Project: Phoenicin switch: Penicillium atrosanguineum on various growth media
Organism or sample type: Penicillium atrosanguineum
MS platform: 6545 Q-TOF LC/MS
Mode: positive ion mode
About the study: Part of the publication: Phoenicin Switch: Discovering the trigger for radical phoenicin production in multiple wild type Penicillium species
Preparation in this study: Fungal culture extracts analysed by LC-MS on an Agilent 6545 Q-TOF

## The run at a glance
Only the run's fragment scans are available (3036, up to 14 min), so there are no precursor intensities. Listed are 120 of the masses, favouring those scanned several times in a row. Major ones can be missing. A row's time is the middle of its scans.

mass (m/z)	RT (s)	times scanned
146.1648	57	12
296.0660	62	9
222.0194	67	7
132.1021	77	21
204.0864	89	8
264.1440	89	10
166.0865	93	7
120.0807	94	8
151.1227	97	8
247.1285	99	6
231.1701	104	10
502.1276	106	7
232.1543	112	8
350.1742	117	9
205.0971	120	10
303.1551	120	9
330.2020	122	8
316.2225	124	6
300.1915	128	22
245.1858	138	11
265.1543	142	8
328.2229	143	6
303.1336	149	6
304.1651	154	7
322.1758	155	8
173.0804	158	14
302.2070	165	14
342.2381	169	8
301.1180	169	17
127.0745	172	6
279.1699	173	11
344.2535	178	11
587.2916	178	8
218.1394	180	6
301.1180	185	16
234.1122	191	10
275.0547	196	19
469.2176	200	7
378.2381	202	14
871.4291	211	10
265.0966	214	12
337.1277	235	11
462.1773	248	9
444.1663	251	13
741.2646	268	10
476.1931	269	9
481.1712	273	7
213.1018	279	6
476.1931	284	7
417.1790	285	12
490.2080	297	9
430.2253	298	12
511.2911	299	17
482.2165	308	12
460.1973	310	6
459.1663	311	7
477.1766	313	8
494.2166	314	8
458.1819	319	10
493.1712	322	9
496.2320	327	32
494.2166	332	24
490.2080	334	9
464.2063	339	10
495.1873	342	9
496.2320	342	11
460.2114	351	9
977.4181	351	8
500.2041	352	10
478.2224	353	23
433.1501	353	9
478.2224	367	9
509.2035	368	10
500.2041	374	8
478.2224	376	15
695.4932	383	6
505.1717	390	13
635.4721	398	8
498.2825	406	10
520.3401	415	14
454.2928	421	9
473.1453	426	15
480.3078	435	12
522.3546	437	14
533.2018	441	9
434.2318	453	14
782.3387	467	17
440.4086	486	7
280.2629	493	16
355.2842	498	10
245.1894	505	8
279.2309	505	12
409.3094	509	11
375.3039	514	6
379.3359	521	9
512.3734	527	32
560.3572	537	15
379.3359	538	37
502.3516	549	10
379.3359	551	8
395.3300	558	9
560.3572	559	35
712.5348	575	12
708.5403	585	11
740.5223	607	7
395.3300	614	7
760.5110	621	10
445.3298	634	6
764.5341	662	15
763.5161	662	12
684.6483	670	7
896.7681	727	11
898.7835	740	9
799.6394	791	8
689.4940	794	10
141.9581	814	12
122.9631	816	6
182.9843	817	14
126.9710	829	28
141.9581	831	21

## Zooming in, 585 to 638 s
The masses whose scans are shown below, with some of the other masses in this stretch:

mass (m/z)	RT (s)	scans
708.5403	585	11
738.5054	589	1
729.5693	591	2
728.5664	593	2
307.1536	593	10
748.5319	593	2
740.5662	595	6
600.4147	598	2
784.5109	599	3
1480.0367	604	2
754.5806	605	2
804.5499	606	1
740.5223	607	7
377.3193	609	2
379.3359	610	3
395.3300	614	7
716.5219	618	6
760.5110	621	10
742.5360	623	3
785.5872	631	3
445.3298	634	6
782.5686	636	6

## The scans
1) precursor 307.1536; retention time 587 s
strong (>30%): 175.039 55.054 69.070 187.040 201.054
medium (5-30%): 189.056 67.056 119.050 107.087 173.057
Likely formula C17H22O5 ([M+H]+, ion C17H23O5+).
Structure candidates for C17H22O5 [M+H]+, most likely first:
  CCCCCCCC1CC2=CC(=O)C(C(=O)O)=C(O)C2=CO1 (15%)
  something else (85%)
Peak formulas, by exact mass:
  55.054 C4H7+
  69.070 C5H9+
  175.039 C10H7O3+ (loss of C7H16O2)

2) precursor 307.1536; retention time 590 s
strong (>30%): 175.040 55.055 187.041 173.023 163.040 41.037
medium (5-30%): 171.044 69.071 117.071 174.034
Composition C17H23O5+; not identified further. This scan alone may not settle the call.

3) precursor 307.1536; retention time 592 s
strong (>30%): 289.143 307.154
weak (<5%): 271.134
Likely formula C17H22O5 ([M+H]+, ion C17H23O5+).
Structure candidates for C17H22O5 [M+H]+, most likely first:
  5-Oxolasiodiplodin, COc1cc(O)cc2c1C(=O)OC(C)CC(=O)CCCCC2 (24%)
  something else (76%)
Peak formulas, by exact mass:
  271.134 C17H19O3+ (loss of 2 H2O)
  289.143 C17H21O4+ (loss of H2O)
  307.154 C17H23O5+ (precursor)

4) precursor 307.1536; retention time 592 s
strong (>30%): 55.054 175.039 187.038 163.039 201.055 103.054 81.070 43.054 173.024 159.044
Likely formula C17H22O5 ([M+H]+, ion C17H23O5+).
Structure candidates for C17H22O5 [M+H]+, most likely first:
  CCCCCCCC1CC2=CC(=O)C(C(=O)O)=C(O)C2=CO1 (15%)
  something else (85%)
Peak formulas, by exact mass:
  43.054 C3H7+
  55.054 C4H7+
  81.070 C6H9+
  103.054 C8H7+
  159.044 C10H7O2+ (loss of C7H16O3)
  163.039 C9H7O3+ (loss of C8H16O2)
  175.039 C10H7O3+ (loss of C7H16O2)

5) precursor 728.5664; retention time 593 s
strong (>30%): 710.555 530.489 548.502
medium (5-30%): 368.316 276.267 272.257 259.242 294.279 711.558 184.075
Likely formula C41H77NO9 ([M+H]+, ion C41H78NO9+). Likely class: Sphingolipids.
Peak formulas, by exact mass:
  184.075 C12H10NO+
  259.242 C19H31+
  272.257 C16H34NO2+
  276.267 C19H34N+
  294.279 C19H36NO+
  368.316 C22H42NO3+
  548.502 C35H66NO3+ (loss of C6H12O6)
  710.555 C41H76NO8+ (loss of H2O)

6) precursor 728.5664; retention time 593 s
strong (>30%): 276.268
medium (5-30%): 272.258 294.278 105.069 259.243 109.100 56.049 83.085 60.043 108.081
[M+H]+ of HexCer 35:2;O3, C41H77NO9.
Peak formulas, by exact mass:
  56.049 C3H6N+
  83.085 C6H11+
  105.069 C8H9+
  108.081 C7H10N+
  259.243 C19H31+
  272.258 C16H34NO2+
  276.268 C19H34N+
  294.278 C19H36NO+

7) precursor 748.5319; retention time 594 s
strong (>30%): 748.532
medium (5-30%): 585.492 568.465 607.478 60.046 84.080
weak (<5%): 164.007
Composition C41H75NNaO9+; not identified further. Another ion of the same compound would help confirm this.

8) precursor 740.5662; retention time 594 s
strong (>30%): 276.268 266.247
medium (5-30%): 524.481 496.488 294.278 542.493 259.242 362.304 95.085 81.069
A weak lead: HexCer 36:3;O3, C42H77NO9, [M+H]+.
Peak formulas, by exact mass:
  81.069 C6H9+
  95.085 C7H11+
  259.242 C19H31+
  266.247 C17H32NO+
  276.268 C19H34N+
  294.278 C19H36NO+
  362.304 C23H40NO2+
  496.488 C35H62N+
  542.493 C36H64NO2+ (loss of C6H14O7)

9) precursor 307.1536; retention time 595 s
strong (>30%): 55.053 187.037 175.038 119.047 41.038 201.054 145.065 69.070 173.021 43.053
Composition C17H23O5+; not identified further. This scan alone may not settle the call.

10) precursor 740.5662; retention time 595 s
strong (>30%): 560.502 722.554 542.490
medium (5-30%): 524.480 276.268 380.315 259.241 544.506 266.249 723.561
[M+H]+ of HexCer 36:3;O3, C42H77NO9.
Peak formulas, by exact mass:
  259.241 C19H31+
  276.268 C19H34N+
  380.315 C23H42NO3+
  544.506 C36H66NO2+ (loss of C6H12O7)
  560.502 C36H66NO3+ (loss of C6H12O6)
  722.554 C42H76NO8+ (loss of H2O)

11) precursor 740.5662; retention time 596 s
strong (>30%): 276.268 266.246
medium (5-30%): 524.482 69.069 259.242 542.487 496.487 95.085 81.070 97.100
A weak lead: HexCer 36:3;O3, C42H77NO9, [M+H]+.
Peak formulas, by exact mass:
  69.069 C5H9+
  81.070 C6H9+
  95.085 C7H11+
  97.100 C7H13+
  259.242 C19H31+
  276.268 C19H34N+
  496.487 C35H62N+

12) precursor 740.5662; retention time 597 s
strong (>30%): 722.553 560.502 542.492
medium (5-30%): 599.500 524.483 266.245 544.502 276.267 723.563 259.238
Probably HexCer 36:3;O3, C42H77NO9, as [M+H]+.
Peak formulas, by exact mass:
  276.267 C19H34N+
  542.492 C36H64NO2+ (loss of C6H14O7)
  544.502 C40H64+•
  560.502 C36H66NO3+ (loss of C6H12O6)
  599.500 C39H67O4+
  722.553 C42H76NO8+ (loss of H2O)
  723.563 C42H77NO8+•

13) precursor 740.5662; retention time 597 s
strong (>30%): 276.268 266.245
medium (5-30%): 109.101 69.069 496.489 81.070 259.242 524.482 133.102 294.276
Likely formula C42H77NO9 ([M+H]+, ion C42H78NO9+). This scan alone may not settle the call.
Peak formulas, by exact mass:
  81.070 C6H9+
  109.101 C8H13+
  133.102 C10H13+
  259.242 C19H31+
  276.268 C19H34N+
  496.489 C35H62N+

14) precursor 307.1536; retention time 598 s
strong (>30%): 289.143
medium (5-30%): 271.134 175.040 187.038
Likely formula C17H22O5 ([M+H]+, ion C17H23O5+). This scan alone may not settle the call.
Structure candidates for C17H22O5 [M+H]+, most likely first:
  5-Oxolasiodiplodin, COc1cc(O)cc2c1C(=O)OC(C)CC(=O)CCCCC2 (22%)
  something else (78%)
Peak formulas, by exact mass:
  271.134 C17H19O3+ (loss of 2 H2O)
  289.143 C17H21O4+ (loss of H2O)

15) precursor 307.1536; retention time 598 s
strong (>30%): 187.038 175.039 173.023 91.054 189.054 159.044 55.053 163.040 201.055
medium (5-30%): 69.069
Composition C17H23O5+; not identified further. This scan alone may not settle the call.
Peak formulas, by exact mass:
  55.053 C4H7+
  69.069 C5H9+
  91.054 C7H7+
  159.044 C10H7O2+ (loss of C7H16O3)
  175.039 C10H7O3+ (loss of C7H16O2)
  189.054 C11H9O3+ (loss of C6H14O2)

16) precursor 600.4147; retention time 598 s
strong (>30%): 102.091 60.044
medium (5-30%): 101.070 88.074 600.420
By mass alone: 101.070 C4H9N2O+, 60.044 C2H6NO+.

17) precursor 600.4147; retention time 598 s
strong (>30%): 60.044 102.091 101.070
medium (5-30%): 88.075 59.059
By mass alone: 88.075 C4H10NO+, 60.044 C2H6NO+.

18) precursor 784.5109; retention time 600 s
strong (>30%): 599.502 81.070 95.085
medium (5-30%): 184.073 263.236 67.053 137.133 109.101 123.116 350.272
Level 3: PS 36:4 | C42H74NO10P | [M+H]+.
Peak formulas, by exact mass:
  67.053 C5H7+
  81.070 C6H9+
  95.085 C7H11+
  109.101 C8H13+
  123.116 C9H15+
  137.133 C10H17+
  263.236 C18H31O+
  599.502 C39H67O4+ (loss of C3H8NO6P)

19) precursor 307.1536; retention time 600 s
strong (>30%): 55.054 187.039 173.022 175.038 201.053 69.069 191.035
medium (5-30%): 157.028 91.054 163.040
Composition C17H23O5+; not identified further. This scan alone may not settle the call.
Peak formulas, by exact mass:
  55.054 C4H7+
  69.069 C5H9+
  91.054 C7H7+
  163.040 C9H7O3+ (loss of C8H16O2)
  175.038 C10H7O3+ (loss of C7H16O2)

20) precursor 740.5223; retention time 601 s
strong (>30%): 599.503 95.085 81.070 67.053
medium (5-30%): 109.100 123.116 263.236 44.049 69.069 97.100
Fragments are those of a phosphatidylethanolamine. Mass fits PE 36:4, C41H74NO8P, as [M+H]+.
Peak formulas, by exact mass:
  44.049 C2H6N+
  67.053 C5H7+
  81.070 C6H9+
  95.085 C7H11+
  97.100 C7H13+
  109.100 C8H13+
  123.116 C9H15+
  263.236 C18H31O+
  599.503 C39H67O4+ (loss of C2H8NO4P)

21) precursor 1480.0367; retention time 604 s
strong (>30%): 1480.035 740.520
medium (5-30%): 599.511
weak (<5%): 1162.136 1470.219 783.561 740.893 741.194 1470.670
Appears at about the same time as scan 20, and the two masses fit one molecule, C41H74NO8P, as [M+H]+ there and [2M+H]+ here. That would make the ion C82H149N2O16P2+.

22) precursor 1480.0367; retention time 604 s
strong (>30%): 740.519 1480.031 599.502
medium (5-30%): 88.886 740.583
Elutes with scan 20, and the two masses fit one molecule, C41H74NO8P, as [M+H]+ there and [2M+H]+ here. So this ion is probably C82H149N2O16P2+.

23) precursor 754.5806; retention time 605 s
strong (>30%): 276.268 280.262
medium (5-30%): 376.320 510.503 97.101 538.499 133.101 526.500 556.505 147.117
Likely formula C43H79NO9 ([M+H]+, ion C43H80NO9+).
Peak formulas, by exact mass:
  97.101 C7H13+
  133.101 C10H13+
  147.117 C11H15+
  276.268 C19H34N+
  280.262 C18H34NO+
  376.320 C24H42NO2+
  510.503 C36H64N+
  526.500 C36H64NO+

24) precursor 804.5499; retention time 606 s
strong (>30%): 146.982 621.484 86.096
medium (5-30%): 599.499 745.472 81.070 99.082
Likely formula C44H80NO8P ([M+Na]+, ion C44H80NNaO8P+). Likely class: Glycerophospholipids.
Peak formulas, by exact mass:
  81.070 C6H9+
  86.096 C5H12N+
  146.982 C2H5NaO4P+
  599.499 C37H68NaO4+

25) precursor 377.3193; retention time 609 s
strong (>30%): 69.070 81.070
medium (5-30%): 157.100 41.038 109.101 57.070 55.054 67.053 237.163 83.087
Likely formula C28H44O2 ([M+H-2H2O]+, ion C28H41+). Likely class: Steroids and steroid derivatives. This scan alone may not settle the call.
Structure candidates for C28H44O2 [M+H-2H2O]+, most likely first:
  5,6-Epoxyergosterol, CC(C)C(C)C=CC(C)C1CCC2C3=CC4OC45CC(O)CCC5(C)C3CCC21C (19%)
  CC(C)C(C)C=CC(C)C1CCC2C3=CCC4(O)CC(O)CCC4(C)C3=CCC21C (in silico) (4%)
  CC(C)C(C)C=CC(C)C1CCC2C3=CC(O)C4=CC(O)CCC4(C)C3CCC21C (in silico) (4%)
  something else (73%)
Peak formulas, by exact mass:
  41.038 C3H5+
  55.054 C4H7+
  57.070 C4H9+
  67.053 C5H7+
  69.070 C5H9+
  81.070 C6H9+
  109.101 C8H13+
  157.100 C12H13+
  237.163 C18H21+ (loss of C10H20)

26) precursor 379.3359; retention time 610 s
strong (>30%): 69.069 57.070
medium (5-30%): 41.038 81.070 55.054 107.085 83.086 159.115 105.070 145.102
Composition C28H43+; not identified further. Likely class: Steroids and steroid derivatives. This scan alone may not settle the call.
Structure candidates, most likely first:
  Ergosterol, CC(C)C(C)C=CC(C)C1CCC2C3=CC=C4CC(O)CCC4(C)C3CCC21C as [M+H-H2O]+ (23%)
  CC(C)C(C)C=CC(C)C1CCC2C3C(O)C=C4CC(O)CCC4(C)C3CCC12C as [M+H-2H2O]+ (7%)
  CC1=C(C=CC2=CCCC3(C)C2CCC3C(C)C=CC(C)C(C)C)CC(O)CC1 as [M+H-H2O]+ (4%)
  ergosta-7,22-diene-3beta,6beta-diol, CC(C)C(C)C=CC(C)C1CCC2C3=CC(O)C4CC(O)CCC4(C)C3CCC21C as [M+H-2H2O]+ (3%)
  something else (63%)
Peak formulas, by exact mass:
  41.038 C3H5+
  55.054 C4H7+
  57.070 C4H9+
  69.069 C5H9+
  81.070 C6H9+
  83.086 C6H11+
  105.070 C8H9+
  107.085 C8H11+

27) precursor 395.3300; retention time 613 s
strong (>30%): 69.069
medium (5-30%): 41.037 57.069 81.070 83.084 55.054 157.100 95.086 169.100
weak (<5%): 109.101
Likely formula C28H42O ([M+H]+, ion C28H43O+).
Peak formulas, by exact mass:
  55.054 C4H7+
  57.069 C4H9+
  69.069 C5H9+
  81.070 C6H9+
  95.086 C7H11+
  109.101 C8H13+
  169.100 C13H13+

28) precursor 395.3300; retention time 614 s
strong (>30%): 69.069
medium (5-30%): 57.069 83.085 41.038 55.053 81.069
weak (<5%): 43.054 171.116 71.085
Likely formula C28H42O ([M+H]+, ion C28H43O+).
Peak formulas, by exact mass:
  41.038 C3H5+
  43.054 C3H7+
  55.053 C4H7+
  57.069 C4H9+
  69.069 C5H9+
  71.085 C5H11+
  81.069 C6H9+
  83.085 C6H11+
  171.116 C13H15+

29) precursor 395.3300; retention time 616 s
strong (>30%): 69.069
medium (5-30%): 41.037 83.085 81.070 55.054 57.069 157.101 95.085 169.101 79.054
Likely formula C28H42O ([M+H]+, ion C28H43O+).
Peak formulas, by exact mass:
  55.054 C4H7+
  57.069 C4H9+
  69.069 C5H9+
  79.054 C6H7+
  81.070 C6H9+
  83.085 C6H11+
  95.085 C7H11+
  157.101 C12H13+
  169.101 C13H13+

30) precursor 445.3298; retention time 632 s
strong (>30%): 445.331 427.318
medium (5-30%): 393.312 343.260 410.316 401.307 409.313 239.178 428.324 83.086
Tentative composition C28H45O4+. This scan alone may not settle the call.

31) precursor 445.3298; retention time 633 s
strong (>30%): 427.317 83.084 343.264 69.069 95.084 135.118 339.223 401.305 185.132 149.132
Tentative composition C28H45O4+.

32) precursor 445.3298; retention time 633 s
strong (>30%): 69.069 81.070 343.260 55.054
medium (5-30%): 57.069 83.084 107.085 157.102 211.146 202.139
Tentative composition C28H45O4+.
Structure candidates, most likely first:
  ecraprost, CCCCCC(O)C=CC1C(CCCCCCC(=O)OCCCC)=C(OC(=O)CCC)CC1O as [M+H-2H2O]+ (7%)
  Stoloniferone I, C=C(CCC(C)C1CCC2C3CC(O)C4(O)CC=CC(=O)C4(C)C3C(O)CC12C)C(C)C as [M+H]+ (4%)
  something else (89%)
Peak formulas, by exact mass:
  55.054 C4H7+
  69.069 C5H9+
  81.070 C6H9+
  107.085 C8H11+
  157.102 C12H13+

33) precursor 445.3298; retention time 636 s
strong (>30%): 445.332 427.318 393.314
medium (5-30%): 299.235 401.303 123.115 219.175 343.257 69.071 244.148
Tentative composition C28H45O4+.

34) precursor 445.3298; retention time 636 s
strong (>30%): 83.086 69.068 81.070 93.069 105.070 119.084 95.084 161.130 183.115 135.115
Tentative composition C28H45O4+.

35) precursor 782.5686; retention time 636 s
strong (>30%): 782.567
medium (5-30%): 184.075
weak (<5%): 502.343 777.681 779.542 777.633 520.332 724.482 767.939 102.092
Likely formula C44H80NO8P ([M+H]+, ion C44H81NO8P+). Likely class: Glycerophospholipids.
Peak formulas, by exact mass:
  184.075 C12H10NO+
  782.567 C44H81NO8P+ (precursor)

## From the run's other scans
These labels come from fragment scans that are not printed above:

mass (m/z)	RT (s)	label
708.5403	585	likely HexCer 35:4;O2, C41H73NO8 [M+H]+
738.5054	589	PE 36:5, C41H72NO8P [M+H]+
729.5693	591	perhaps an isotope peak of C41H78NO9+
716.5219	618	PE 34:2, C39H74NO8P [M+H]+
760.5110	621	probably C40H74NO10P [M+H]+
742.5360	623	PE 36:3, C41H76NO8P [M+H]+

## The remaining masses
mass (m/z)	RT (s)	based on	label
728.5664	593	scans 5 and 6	HexCer 35:2;O3, C41H77NO9 [M+H]+
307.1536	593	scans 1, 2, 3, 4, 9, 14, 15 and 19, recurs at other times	probably C17H22O5 [M+H]+ (perhaps background, or a peak's tail)
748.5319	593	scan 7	probably C41H75NNaO9+
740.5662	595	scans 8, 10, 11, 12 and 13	HexCer 36:3;O3, C42H77NO9 [M+H]+
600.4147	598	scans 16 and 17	unknown
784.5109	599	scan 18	PS 36:4, C42H74NO10P [M+H]+
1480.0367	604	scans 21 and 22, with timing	probably [2M+H]+ of the molecule that gives 740.5223 (PE 36:4)
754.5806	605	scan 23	probably C43H79NO9 [M+H]+
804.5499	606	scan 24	probably C44H80NO8P [M+Na]+
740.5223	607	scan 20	PE 36:4, C41H74NO8P [M+H]+
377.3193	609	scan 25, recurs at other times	probably C28H44O2 [M+H-2H2O]+ (perhaps background, or a peak's tail)
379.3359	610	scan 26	probably C28H43+
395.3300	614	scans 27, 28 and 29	probably C28H42O [M+H]+
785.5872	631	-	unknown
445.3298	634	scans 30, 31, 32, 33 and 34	tentatively C28H45O4+
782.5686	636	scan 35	probably C44H80NO8P [M+H]+

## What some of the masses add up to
- At 607 s, 2 masses probably come from one molecule, PE 36:4 (C41H74NO8P): 740.5223 [M+H]+ and 1480.0367 [2M+H]+.